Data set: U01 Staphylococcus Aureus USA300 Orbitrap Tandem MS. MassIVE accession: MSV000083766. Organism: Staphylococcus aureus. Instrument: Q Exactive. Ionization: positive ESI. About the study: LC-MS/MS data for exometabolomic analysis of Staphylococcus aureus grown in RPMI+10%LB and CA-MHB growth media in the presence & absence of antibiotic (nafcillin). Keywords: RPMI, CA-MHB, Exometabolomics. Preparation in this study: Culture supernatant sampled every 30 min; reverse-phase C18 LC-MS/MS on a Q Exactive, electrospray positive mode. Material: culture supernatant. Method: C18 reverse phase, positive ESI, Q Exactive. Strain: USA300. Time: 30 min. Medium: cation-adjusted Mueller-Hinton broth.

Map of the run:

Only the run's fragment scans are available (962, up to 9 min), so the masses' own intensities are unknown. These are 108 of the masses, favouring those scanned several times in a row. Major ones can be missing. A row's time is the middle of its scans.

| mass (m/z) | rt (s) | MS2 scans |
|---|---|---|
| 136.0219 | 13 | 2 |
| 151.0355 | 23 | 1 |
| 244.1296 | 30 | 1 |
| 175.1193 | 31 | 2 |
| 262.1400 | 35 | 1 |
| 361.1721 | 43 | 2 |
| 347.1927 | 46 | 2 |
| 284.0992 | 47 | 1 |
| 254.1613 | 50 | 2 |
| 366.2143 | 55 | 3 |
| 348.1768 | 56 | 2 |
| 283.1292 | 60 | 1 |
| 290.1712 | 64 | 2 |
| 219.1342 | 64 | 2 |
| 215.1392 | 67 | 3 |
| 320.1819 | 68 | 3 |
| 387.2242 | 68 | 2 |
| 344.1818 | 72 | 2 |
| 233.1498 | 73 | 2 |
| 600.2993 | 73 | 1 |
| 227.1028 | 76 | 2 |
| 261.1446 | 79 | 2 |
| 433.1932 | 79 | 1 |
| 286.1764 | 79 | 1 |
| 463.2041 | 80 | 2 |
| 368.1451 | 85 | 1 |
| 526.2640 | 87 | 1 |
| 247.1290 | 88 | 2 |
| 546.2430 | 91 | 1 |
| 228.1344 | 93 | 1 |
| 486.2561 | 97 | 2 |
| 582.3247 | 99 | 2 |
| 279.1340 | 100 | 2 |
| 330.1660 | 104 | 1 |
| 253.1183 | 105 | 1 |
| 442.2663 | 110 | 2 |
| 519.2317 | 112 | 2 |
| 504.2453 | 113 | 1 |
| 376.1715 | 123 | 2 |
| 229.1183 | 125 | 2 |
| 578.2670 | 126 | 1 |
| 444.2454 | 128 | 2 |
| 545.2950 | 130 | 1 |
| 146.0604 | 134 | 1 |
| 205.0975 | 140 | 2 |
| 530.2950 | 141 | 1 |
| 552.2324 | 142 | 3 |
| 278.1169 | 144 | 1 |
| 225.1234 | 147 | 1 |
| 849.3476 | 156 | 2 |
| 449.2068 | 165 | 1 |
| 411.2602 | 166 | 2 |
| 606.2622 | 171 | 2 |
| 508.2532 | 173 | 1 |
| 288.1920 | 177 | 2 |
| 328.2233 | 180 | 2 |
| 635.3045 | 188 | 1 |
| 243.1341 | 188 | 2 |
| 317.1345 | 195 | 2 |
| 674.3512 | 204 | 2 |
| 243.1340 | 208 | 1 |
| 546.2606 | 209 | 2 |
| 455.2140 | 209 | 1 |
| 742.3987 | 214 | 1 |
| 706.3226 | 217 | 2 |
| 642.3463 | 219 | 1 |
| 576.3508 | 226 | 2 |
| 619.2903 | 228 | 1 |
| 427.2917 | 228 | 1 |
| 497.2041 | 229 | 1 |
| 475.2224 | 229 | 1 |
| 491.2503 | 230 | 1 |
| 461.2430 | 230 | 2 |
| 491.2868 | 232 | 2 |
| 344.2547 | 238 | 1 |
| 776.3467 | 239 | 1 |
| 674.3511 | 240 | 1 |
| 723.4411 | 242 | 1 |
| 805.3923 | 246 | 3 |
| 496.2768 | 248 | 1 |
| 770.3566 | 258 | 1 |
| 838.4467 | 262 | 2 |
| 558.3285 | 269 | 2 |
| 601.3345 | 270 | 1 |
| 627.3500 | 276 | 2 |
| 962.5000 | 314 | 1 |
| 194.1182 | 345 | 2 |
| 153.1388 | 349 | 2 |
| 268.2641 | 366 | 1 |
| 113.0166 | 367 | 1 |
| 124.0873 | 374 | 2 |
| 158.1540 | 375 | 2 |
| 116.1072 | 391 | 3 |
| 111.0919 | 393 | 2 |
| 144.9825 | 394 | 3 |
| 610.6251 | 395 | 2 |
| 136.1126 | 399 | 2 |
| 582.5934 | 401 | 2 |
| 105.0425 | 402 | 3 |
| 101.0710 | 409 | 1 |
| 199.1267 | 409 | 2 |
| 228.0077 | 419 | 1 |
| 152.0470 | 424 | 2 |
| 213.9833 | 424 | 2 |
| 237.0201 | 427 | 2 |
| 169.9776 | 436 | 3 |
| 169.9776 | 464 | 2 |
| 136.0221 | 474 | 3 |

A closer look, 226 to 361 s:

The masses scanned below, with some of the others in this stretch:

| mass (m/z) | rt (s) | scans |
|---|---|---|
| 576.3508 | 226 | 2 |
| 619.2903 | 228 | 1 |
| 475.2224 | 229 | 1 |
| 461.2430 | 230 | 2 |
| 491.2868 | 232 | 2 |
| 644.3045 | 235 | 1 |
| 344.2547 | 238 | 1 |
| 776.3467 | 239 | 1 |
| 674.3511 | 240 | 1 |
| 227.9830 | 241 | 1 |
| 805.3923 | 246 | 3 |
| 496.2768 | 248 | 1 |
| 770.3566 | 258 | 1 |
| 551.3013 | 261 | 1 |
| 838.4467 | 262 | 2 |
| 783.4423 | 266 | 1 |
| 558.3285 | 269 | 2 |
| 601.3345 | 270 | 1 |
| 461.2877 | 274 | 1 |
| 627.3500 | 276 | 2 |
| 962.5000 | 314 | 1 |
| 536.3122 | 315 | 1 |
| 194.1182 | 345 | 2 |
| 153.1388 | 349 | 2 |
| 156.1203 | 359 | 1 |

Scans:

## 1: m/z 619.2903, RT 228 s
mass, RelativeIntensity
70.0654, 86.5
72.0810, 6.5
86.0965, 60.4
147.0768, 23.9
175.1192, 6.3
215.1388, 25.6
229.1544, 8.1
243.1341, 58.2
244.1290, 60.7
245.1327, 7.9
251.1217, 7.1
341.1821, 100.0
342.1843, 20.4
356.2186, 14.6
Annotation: Ion C29H43N6O7S+, likely [M+H]+ of C29H42N6O7S; structure open. Class: Polypeptides.
Structure candidates for C29H42N6O7S [M+H]+, most likely first: 23% CSCCC(N)C(=O)NC(Cc1ccccc1)C(=O)N1CCCC1C(=O)N1CCCC1C(=O)NC(CCC(N)=O)C(=O)O (in silico); 77% something else
Peak assignments: 356.2186: C17H30N3O5+; 341.1821: C15H25N4O5+; 251.1217: C13H19N2OS+; 244.1290: C10H18N3O4+; 243.1341: C11H19N2O4+; 229.1544: C11H21N2O3+; 215.1388: C10H19N2O3+; 175.1192: C6H15N4O2+; 147.0768: C5H11N2O3+; 86.0965: C5H12N+; 72.0810: C4H10N+; 70.0654: C4H8N+

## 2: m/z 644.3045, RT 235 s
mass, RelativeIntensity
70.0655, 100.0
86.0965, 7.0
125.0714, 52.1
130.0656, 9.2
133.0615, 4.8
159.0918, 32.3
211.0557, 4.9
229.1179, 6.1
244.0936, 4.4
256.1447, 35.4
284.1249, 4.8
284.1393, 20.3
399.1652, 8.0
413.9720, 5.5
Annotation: Ion C30H42N7O9+, likely [M+H]+ of C30H41N7O9; structure open.
Structure candidates for C30H41N7O9 [M+H]+, most likely first: 19% CC(C)C(NC(=O)C(CCC(N)=O)NC(=O)C(CC(=O)O)NC(=O)C(Cc1c[nH]c2ccccc12)NC(=O)C1CCCN1)C(=O)O (in silico); 81% something else
Peak assignments: 399.1652: C19H27O9+; 284.1393: C16H18N3O2+; 284.1249: C12H18N3O5+; 256.1447: C15H18N3O+; 244.0936: C9H14N3O5+; 229.1179: C10H17N2O4+; 159.0918: C10H11N2+; 133.0615: C4H9N2O3+; 130.0656: C9H8N+; 125.0714: C6H9N2O+; 86.0965: C5H12N+; 70.0655: C4H8N+

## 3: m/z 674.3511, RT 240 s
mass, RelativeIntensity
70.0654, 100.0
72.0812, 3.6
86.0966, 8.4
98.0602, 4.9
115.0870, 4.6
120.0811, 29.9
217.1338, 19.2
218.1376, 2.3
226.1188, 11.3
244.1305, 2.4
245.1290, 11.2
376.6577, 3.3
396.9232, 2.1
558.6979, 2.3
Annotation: [M+H]+ of C32H47N7O9; a weak lead is CC(C)C(NC(=O)C(CO)NC(=O)C(CCC(N)=O)NC(=O)C1CCCN1C(=O)C1CCCN1C(=O)C(N)Cc1ccccc1)C(=O)O or something close to it. Class: Polypeptides.
Peak assignments: 245.1290: C14H17N2O2+; 226.1188: C10H16N3O3+; 217.1338: C13H17N2O+; 120.0811: C8H10N+; 115.0870: C5H11N2O+; 98.0602: C5H8NO+; 86.0966: C5H12N+; 70.0654: C4H8N+

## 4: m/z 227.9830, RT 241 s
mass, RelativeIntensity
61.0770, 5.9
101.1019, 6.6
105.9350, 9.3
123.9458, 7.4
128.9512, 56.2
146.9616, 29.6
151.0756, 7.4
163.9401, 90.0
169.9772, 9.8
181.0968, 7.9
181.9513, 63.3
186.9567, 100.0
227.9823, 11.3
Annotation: Reads as inorganic or metal-containing ion.

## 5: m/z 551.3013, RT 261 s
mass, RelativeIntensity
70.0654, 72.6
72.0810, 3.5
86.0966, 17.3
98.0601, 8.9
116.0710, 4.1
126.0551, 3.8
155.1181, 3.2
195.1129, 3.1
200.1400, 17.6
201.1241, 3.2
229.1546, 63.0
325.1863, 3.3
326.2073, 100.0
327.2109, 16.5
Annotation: By mass alone: 98.0601 C5H8NO+, 86.0966 C5H12N+, 70.0654 C4H8N+. Formula: undetermined. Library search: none.

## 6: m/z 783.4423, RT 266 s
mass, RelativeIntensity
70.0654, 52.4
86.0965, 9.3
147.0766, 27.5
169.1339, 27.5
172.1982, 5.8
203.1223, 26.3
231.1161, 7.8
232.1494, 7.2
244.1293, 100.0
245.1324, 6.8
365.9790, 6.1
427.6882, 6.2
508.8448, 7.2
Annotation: By mass alone: 169.1339 C9H17N2O+, 147.0766 C5H11N2O3+, 86.0965 C5H12N+, 70.0654 C4H8N+. Formula: undetermined. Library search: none.

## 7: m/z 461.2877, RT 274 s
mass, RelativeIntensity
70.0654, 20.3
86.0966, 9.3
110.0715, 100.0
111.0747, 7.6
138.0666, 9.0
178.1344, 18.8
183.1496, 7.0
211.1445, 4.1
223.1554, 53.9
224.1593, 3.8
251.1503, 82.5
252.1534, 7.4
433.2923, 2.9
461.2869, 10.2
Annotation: By mass alone: 138.0666 C6H8N3O+, 110.0715 C5H8N3+, 86.0966 C5H12N+, 70.0654 C4H8N+. Ranked ion formulas (unconfirmed): C23H37N6O4+ 0.10. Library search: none.

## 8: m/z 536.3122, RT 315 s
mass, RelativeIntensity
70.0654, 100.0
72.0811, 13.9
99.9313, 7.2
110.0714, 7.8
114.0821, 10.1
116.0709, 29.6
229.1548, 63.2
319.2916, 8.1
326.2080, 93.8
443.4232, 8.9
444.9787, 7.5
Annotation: By mass alone: 116.0709 C5H10NO2+, 110.0714 C5H8N3+, 72.0811 C4H10N+, 70.0654 C4H8N+. Ranked ion formulas (unconfirmed): C31H42N3O5+ 0.49. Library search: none.

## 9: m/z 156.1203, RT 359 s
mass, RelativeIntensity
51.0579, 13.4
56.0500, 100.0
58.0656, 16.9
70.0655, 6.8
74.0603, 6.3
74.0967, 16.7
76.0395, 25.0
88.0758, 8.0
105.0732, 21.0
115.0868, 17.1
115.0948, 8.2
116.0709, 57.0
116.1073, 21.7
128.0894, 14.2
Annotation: Losses from the precursor: C2H4 to 128.0894. Formula: undetermined. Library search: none.

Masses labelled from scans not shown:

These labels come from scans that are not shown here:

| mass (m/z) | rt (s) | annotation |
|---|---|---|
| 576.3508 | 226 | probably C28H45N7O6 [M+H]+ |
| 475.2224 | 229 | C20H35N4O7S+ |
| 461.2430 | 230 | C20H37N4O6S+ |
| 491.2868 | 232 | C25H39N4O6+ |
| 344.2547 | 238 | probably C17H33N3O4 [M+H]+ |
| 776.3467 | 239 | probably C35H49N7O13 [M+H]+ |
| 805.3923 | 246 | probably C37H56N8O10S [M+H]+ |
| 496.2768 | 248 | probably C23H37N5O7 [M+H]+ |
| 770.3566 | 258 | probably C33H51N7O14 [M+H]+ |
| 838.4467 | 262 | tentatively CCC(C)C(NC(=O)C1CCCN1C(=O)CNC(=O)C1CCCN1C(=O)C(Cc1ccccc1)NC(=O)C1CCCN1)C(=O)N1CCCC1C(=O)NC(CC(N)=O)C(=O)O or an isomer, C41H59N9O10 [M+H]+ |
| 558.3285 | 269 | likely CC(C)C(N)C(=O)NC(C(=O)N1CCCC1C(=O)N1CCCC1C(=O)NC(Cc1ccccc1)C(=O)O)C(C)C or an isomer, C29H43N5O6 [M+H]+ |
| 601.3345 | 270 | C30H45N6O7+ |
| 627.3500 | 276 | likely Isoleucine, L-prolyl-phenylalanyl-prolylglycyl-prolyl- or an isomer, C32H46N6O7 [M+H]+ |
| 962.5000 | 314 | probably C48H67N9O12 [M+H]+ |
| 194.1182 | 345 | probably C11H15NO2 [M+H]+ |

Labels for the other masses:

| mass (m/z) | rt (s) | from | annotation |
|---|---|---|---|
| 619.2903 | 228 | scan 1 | probably C29H42N6O7S [M+H]+ |
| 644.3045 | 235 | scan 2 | probably C30H41N7O9 [M+H]+ |
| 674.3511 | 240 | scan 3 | tentatively CC(C)C(NC(=O)C(CO)NC(=O)C(CCC(N)=O)NC(=O)C1CCCN1C(=O)C1CCCN1C(=O)C(N)Cc1ccccc1)C(=O)O or an isomer, C32H47N7O9 [M+H]+ |
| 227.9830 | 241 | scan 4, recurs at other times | probably an inorganic or metal-containing ion (perhaps background, or a peak's tail) |
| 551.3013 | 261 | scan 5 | unassigned |
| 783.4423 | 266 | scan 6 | unassigned |
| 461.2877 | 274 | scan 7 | unassigned |
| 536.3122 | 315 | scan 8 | unassigned |
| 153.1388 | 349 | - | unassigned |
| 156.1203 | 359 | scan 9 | unassigned |